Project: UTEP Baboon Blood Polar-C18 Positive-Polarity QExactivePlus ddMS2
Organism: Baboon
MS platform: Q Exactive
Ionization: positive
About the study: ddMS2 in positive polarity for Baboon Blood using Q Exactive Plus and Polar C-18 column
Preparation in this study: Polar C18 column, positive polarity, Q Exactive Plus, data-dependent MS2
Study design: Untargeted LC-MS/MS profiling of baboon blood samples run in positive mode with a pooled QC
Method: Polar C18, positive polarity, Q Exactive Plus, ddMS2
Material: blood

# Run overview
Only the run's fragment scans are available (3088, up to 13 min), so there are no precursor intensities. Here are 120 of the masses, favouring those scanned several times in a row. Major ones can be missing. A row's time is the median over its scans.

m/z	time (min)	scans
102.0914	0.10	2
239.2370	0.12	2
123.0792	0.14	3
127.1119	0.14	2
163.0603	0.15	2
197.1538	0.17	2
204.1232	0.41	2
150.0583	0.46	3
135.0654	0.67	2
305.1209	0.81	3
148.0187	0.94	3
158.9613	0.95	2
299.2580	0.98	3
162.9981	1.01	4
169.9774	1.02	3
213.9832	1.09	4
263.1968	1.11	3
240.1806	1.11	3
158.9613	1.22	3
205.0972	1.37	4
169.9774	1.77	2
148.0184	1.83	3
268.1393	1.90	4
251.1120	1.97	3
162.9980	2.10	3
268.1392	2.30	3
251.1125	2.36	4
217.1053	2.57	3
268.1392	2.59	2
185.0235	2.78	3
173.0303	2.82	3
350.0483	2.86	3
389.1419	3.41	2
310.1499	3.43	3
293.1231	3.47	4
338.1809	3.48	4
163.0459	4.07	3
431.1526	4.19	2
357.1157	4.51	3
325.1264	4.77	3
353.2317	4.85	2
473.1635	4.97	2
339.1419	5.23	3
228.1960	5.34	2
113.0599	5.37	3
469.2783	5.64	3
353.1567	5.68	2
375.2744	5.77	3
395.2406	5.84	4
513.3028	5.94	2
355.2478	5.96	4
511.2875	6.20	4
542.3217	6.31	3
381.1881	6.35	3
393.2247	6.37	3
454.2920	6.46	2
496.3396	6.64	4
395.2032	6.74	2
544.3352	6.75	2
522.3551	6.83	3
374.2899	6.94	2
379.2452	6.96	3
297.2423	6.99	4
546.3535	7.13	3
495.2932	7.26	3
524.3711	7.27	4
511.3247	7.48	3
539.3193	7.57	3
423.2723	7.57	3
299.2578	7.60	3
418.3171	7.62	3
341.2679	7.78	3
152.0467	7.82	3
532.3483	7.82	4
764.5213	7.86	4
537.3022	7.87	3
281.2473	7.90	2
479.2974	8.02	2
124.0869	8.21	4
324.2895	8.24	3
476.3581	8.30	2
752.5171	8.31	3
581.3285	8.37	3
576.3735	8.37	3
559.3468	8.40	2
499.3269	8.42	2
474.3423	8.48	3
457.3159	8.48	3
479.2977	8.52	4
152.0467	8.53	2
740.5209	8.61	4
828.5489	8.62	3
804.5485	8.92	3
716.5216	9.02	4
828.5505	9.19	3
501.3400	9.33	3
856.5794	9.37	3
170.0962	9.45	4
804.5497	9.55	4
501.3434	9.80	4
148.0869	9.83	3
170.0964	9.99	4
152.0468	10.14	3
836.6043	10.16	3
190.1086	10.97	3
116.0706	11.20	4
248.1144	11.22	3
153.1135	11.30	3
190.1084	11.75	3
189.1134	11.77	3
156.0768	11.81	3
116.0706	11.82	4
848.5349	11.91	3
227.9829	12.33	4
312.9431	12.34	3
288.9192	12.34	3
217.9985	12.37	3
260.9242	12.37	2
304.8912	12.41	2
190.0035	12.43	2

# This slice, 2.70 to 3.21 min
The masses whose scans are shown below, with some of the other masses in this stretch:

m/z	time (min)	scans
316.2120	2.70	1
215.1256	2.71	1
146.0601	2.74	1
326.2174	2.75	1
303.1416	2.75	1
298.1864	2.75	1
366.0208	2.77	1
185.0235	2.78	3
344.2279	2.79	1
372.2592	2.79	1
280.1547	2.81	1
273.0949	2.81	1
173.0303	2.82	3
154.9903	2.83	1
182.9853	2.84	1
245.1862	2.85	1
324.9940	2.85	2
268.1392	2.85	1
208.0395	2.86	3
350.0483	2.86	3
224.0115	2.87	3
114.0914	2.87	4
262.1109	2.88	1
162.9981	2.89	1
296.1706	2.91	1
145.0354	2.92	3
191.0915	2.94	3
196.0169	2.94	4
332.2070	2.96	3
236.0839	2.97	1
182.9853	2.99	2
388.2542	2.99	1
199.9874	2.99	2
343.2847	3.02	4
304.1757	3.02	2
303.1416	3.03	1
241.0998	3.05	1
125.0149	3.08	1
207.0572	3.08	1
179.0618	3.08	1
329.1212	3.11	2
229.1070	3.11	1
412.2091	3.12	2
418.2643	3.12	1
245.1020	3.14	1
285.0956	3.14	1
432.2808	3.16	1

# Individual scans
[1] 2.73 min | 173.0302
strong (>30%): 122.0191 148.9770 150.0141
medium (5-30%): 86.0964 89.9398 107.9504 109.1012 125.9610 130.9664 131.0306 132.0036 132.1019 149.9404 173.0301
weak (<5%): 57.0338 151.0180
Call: Formula: undetermined. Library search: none.

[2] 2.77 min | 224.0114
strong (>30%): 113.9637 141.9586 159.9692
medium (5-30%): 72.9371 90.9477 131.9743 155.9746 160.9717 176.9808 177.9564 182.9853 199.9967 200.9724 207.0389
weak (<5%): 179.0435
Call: Reads as inorganic or metal-containing ion.

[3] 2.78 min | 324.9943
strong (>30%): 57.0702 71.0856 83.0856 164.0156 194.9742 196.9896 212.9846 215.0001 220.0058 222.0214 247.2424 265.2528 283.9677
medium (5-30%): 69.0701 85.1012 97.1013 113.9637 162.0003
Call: Probably not a sample metabolite as such: iron adduct ion, FeC11H13N2O4S+.

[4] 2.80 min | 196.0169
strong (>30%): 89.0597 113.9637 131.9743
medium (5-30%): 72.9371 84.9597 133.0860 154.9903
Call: Probably not a sample metabolite as such: iron adduct ion, FeC6H10N3O+.

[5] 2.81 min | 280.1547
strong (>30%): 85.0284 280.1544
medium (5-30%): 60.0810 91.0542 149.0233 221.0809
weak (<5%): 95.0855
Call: Tentative: Phenylacetyl-carnitine (C15H22NO4, [M]+), C[N+](C)(C)CC(CC(=O)O)OC(=O)Cc1ccccc1, or a close isomer.
Peaks: 60.0810 C3H10N+; 85.0284 C4H5O2+; 91.0542 C7H7+; 221.0809 C12H13O4+; 280.1544 C15H22NO4+ (precursor)

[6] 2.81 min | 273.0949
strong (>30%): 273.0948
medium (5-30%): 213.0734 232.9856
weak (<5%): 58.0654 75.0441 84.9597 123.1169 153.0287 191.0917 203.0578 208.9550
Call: Ion formula C10H18NaO7+; adduct and structure open. Another ion of the same compound would help confirm this.

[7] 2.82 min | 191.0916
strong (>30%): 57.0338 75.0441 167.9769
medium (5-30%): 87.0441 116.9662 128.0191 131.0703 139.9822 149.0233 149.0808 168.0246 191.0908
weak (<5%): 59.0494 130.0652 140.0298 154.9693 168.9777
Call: Likely formula C8H14O5 ([M+H]+, ion C8H15O5+).
Peaks: 57.0338 C3H5O+; 59.0494 C3H7O+; 75.0441 C3H7O2+; 87.0441 C4H7O2+; 131.0703 C6H11O3+; 149.0808 C6H13O4+; 191.0908 C8H15O5+ (precursor)

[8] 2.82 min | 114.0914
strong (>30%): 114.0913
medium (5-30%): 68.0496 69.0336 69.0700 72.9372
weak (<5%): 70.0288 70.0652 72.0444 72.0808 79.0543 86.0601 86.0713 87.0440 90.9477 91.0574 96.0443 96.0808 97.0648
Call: [M+H]+ of C6H11NO; best candidate, uncertain: Caprolactam, OC1=NCCCCC1.
Peaks: 68.0496 C4H6N+; 69.0336 C4H5O+; 69.0700 C5H9+; 70.0288 C3H4NO+; 70.0652 C4H8N+; 72.0444 C3H6NO+; 72.0808 C4H10N+; 79.0543 C6H7+; 86.0601 C4H8NO+; 96.0808 C6H10N+; 97.0648 C6H9O+; 114.0913 C6H12NO+ (precursor)
Chance of each structure: 0.66 Caprolactam, OC1=NCCCCC1 as [M+H]+; 0.04 Aminocaproic acid, NCCCCCC(=O)O as [M+H-H2O]+; 0.30 none of these

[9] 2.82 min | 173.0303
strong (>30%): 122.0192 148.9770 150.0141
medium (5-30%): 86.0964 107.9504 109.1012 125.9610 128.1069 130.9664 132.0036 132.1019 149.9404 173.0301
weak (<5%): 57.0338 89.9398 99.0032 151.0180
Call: Formula: undetermined. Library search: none.

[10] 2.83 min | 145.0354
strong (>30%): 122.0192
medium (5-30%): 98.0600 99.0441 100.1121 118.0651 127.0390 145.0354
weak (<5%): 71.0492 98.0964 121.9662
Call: Low-mass fragments fit 99.0441 C5H7O2+. Formula: undetermined. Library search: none.

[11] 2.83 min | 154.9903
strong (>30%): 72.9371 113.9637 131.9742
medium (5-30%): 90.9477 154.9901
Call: Reads as inorganic or metal-containing ion.

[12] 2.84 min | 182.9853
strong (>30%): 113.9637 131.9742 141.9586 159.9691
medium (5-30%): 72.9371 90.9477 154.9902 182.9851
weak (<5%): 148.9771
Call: Reads as inorganic or metal-containing ion.

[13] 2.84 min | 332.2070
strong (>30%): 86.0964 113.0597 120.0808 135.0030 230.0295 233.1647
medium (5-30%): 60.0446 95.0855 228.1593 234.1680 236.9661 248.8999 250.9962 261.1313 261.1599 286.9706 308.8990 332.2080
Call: Tentative composition C16H30NO6+. This spectrum alone may not be enough to confirm it.

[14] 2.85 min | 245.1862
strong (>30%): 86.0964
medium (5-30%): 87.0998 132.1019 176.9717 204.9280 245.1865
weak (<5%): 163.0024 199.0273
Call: [M+H]+ of C12H24N2O3; probably H-Ile-Leu-OH, CCC(C)C(N)C(=O)NC(CC(C)C)C(=O)O or a near isomer. Class: Carboxylic acids and derivatives.
Peaks: 86.0964 C5H12N+; 132.1019 C6H14NO2+; 245.1865 C12H25N2O3+ (precursor)

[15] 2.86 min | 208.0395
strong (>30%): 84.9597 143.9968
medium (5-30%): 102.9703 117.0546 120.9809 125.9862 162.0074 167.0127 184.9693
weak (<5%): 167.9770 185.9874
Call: Probably not a sample metabolite as such: calcium adduct ion, CaC7H10N3O2+.

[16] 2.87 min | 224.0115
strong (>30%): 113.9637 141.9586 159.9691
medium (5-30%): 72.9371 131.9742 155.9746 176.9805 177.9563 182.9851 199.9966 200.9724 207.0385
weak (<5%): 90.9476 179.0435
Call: Reads as inorganic or metal-containing ion.

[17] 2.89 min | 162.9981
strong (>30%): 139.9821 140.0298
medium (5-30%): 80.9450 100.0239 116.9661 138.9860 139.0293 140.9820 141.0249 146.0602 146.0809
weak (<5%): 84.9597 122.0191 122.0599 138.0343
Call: Reads as inorganic or metal-containing ion.

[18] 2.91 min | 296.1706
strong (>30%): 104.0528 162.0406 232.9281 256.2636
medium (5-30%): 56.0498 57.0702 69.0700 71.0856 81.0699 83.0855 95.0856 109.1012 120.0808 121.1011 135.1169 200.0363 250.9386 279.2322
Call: Low-mass fragments fit 95.0856 C7H11+, 83.0855 C6H11+, 81.0699 C6H9+, 71.0856 C5H11+, 69.0700 C5H9+, 57.0702 C4H9+, 56.0498 C3H6N+. Formula: undetermined. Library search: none.

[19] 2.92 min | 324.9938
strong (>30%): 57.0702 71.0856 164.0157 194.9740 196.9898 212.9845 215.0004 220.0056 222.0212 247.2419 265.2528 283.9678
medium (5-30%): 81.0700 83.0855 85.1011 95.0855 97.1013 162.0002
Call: Probably not a sample metabolite as such: iron adduct ion, FeC11H13N2O4S+.

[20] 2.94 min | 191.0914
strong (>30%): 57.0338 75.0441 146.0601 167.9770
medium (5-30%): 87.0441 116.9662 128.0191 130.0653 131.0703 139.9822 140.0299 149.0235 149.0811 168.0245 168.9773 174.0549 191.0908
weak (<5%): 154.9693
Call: Likely formula C8H14O5 ([M+H]+, ion C8H15O5+).
Peaks: 57.0338 C3H5O+; 75.0441 C3H7O2+; 87.0441 C4H7O2+; 131.0703 C6H11O3+; 149.0811 C6H13O4+; 191.0908 C8H15O5+ (precursor)

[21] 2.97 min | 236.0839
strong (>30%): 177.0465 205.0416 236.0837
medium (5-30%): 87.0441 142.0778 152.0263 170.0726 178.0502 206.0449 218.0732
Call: [M+H]+ of C13H14ClNO; best candidate, uncertain: 6-(2-chlorophenyl)-6-(methylamino)cyclohex-2-en-1-one, CNC1(c2ccccc2Cl)CCC=CC1=O. Class: Benzene and substituted derivatives.
Peaks: 142.0778 C11H10+•; 152.0263 C8H7ClN+; 170.0726 C9H13ClN+; 177.0465 C11H10Cl+; 205.0416 C12H10ClO+; 218.0732 C13H13ClN+; 236.0837 C13H15ClNO+ (precursor)
Chance of each structure for C13H14ClNO [M+H]+: 0.53 6-(2-chlorophenyl)-6-(methylamino)cyclohex-2-en-1-one, CNC1(c2ccccc2Cl)CCC=CC1=O; 0.47 none of these

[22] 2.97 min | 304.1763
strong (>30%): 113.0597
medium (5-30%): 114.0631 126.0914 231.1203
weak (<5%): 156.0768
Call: Likely formula C14H22O6 ([M+NH4]+, ion C14H26NO6+). Class: Carboxylic acids and derivatives.
Peaks: 113.0597 C6H9O2+
Chance of each structure for C14H22O6 [M+NH4]+: 0.58 C=C(C)C(=O)OCCOCCOCCOC(=O)C(=C)C; 0.42 none of these

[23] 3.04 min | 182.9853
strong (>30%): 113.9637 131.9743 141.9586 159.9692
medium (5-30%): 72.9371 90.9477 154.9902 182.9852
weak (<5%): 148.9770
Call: Reads as inorganic or metal-containing ion.

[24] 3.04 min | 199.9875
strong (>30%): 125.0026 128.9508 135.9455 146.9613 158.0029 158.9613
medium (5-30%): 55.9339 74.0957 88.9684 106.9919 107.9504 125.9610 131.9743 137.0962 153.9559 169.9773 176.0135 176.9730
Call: Probably not a sample metabolite as such: iron adduct ion, FeC5H8N2O3+.

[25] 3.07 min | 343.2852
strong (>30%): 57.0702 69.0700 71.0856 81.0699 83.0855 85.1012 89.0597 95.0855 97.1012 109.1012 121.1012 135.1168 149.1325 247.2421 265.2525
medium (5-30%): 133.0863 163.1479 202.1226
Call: Tentatively 9-acetyloxyoctadecanoic acid, CCCCCCCCCC(CCCCCCCC(=O)O)OC(C)=O or a related isomer (C20H38O4, [M+H]+). Class: Fatty Acyls.
Peaks: 57.0702 C4H9+; 69.0700 C5H9+; 71.0856 C5H11+; 81.0699 C6H9+; 83.0855 C6H11+; 85.1012 C6H13+; 95.0855 C7H11+; 97.1012 C7H13+; 109.1012 C8H13+; 121.1012 C9H13+; 135.1168 C10H15+; 149.1325 C11H17+; 163.1479 C12H19+; 247.2421 C18H31+; 265.2525 C18H33O+
Chance of each structure for C20H38O4 [M+H]+: 0.04 9-acetyloxyoctadecanoic acid, CCCCCCCCCC(CCCCCCCC(=O)O)OC(C)=O; 0.04 12-acetyloxyoctadecanoic acid, CCCCCCC(CCCCCCCCCCC(=O)O)OC(C)=O; 0.04 8-acetyloxyoctadecanoic acid, CCCCCCCCCCC(CCCCCCC(=O)O)OC(C)=O; 0.03 10-acetyloxyoctadecanoic acid, CCCCCCCCC(CCCCCCCCC(=O)O)OC(C)=O; 0.85 none of these

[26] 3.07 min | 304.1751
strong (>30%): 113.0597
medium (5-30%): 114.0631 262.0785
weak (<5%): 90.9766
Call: Tentative composition C14H26NO6+. Another ion of the same compound would help confirm this.
Peaks: 113.0597 C6H9O2+

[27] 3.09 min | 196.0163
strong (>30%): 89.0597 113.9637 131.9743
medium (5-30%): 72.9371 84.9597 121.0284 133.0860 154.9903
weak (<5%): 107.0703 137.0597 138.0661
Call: Probably not a sample metabolite as such: iron adduct ion, FeC6H10N3O+.

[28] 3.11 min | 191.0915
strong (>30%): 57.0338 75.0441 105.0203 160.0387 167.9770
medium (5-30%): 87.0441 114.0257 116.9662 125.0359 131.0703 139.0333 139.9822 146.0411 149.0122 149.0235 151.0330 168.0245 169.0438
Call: Tentative composition C8H15O5+.

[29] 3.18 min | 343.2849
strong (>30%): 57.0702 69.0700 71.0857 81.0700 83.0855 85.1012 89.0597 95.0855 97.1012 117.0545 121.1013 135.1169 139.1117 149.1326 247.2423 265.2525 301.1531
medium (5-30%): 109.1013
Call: Tentatively 9-acetyloxyoctadecanoic acid, CCCCCCCCCC(CCCCCCCC(=O)O)OC(C)=O or a related isomer (C20H38O4, [M+H]+). Class: Fatty Acyls.
Peaks: 57.0702 C4H9+; 69.0700 C5H9+; 71.0857 C5H11+; 81.0700 C6H9+; 83.0855 C6H11+; 85.1012 C6H13+; 95.0855 C7H11+; 97.1012 C7H13+; 109.1013 C8H13+; 117.0545 C5H9O3+; 121.1013 C9H13+; 135.1169 C10H15+; 139.1117 C9H15O+; 149.1326 C11H17+; 247.2423 C18H31+; 265.2525 C18H33O+
Chance of each structure for C20H38O4 [M+H]+: 0.04 9-acetyloxyoctadecanoic acid, CCCCCCCCCC(CCCCCCCC(=O)O)OC(C)=O; 0.04 12-acetyloxyoctadecanoic acid, CCCCCCC(CCCCCCCCCCC(=O)O)OC(C)=O; 0.04 8-acetyloxyoctadecanoic acid, CCCCCCCCCCC(CCCCCCC(=O)O)OC(C)=O; 0.03 10-acetyloxyoctadecanoic acid, CCCCCCCCC(CCCCCCCCC(=O)O)OC(C)=O; 0.85 none of these

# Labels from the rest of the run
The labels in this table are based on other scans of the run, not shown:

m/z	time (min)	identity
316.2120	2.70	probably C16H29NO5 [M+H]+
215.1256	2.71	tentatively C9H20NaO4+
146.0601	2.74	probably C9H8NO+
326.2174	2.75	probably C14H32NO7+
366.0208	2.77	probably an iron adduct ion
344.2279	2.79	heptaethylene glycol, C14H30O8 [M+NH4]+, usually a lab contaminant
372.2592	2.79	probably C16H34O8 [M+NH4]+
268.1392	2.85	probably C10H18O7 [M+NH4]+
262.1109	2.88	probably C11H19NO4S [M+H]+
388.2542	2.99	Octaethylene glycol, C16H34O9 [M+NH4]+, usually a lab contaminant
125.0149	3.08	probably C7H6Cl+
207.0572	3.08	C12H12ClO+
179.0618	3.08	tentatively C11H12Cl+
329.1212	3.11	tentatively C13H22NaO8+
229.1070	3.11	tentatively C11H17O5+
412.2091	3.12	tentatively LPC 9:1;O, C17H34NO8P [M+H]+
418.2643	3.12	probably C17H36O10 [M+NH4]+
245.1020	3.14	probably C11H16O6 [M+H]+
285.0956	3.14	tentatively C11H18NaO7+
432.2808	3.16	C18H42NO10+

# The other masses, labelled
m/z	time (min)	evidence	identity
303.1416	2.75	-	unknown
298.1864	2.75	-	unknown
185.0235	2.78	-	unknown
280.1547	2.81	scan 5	tentatively Phenylacetyl-carnitine or an isomer, C15H22NO4 [M]+
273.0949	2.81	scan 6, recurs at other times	probably C10H18NaO7+ (perhaps background, or a peak's tail)
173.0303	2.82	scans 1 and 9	unknown
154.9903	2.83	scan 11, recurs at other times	probably an inorganic or metal-containing ion (perhaps background, or a peak's tail)
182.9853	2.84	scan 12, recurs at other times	probably an inorganic or metal-containing ion (perhaps background, or a peak's tail)
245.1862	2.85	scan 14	likely H-Ile-Leu-OH or an isomer, C12H24N2O3 [M+H]+
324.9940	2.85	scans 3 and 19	probably an iron adduct ion
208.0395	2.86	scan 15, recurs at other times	probably a calcium adduct ion (perhaps background, or a peak's tail)
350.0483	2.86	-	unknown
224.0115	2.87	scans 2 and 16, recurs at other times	probably an inorganic or metal-containing ion (perhaps background, or a peak's tail)
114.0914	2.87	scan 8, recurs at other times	tentatively Caprolactam, C6H11NO [M+H]+, usually a lab contaminant (perhaps background, or a peak's tail)
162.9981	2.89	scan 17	probably an inorganic or metal-containing ion
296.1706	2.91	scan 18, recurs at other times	unknown (perhaps background, or a peak's tail)
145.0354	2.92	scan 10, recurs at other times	unknown (perhaps background, or a peak's tail)
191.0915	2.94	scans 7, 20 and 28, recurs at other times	probably C8H14O5 [M+H]+ (perhaps background, or a peak's tail)
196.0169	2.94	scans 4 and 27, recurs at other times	probably an iron adduct ion (perhaps background, or a peak's tail)
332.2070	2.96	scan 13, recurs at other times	tentatively C16H30NO6+ (perhaps background, or a peak's tail)
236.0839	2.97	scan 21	tentatively 6-(2-chlorophenyl)-6-(methylamino)cyclohex-2-en-1-one, C13H14ClNO [M+H]+
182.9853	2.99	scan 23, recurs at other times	probably an inorganic or metal-containing ion (perhaps background, or a peak's tail)
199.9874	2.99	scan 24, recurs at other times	probably an iron adduct ion (perhaps background, or a peak's tail)
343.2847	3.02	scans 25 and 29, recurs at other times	tentatively 9-acetyloxyoctadecanoic acid or an isomer, C20H38O4 [M+H]+ (perhaps background, or a peak's tail)
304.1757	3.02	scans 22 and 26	probably C14H22O6 [M+NH4]+
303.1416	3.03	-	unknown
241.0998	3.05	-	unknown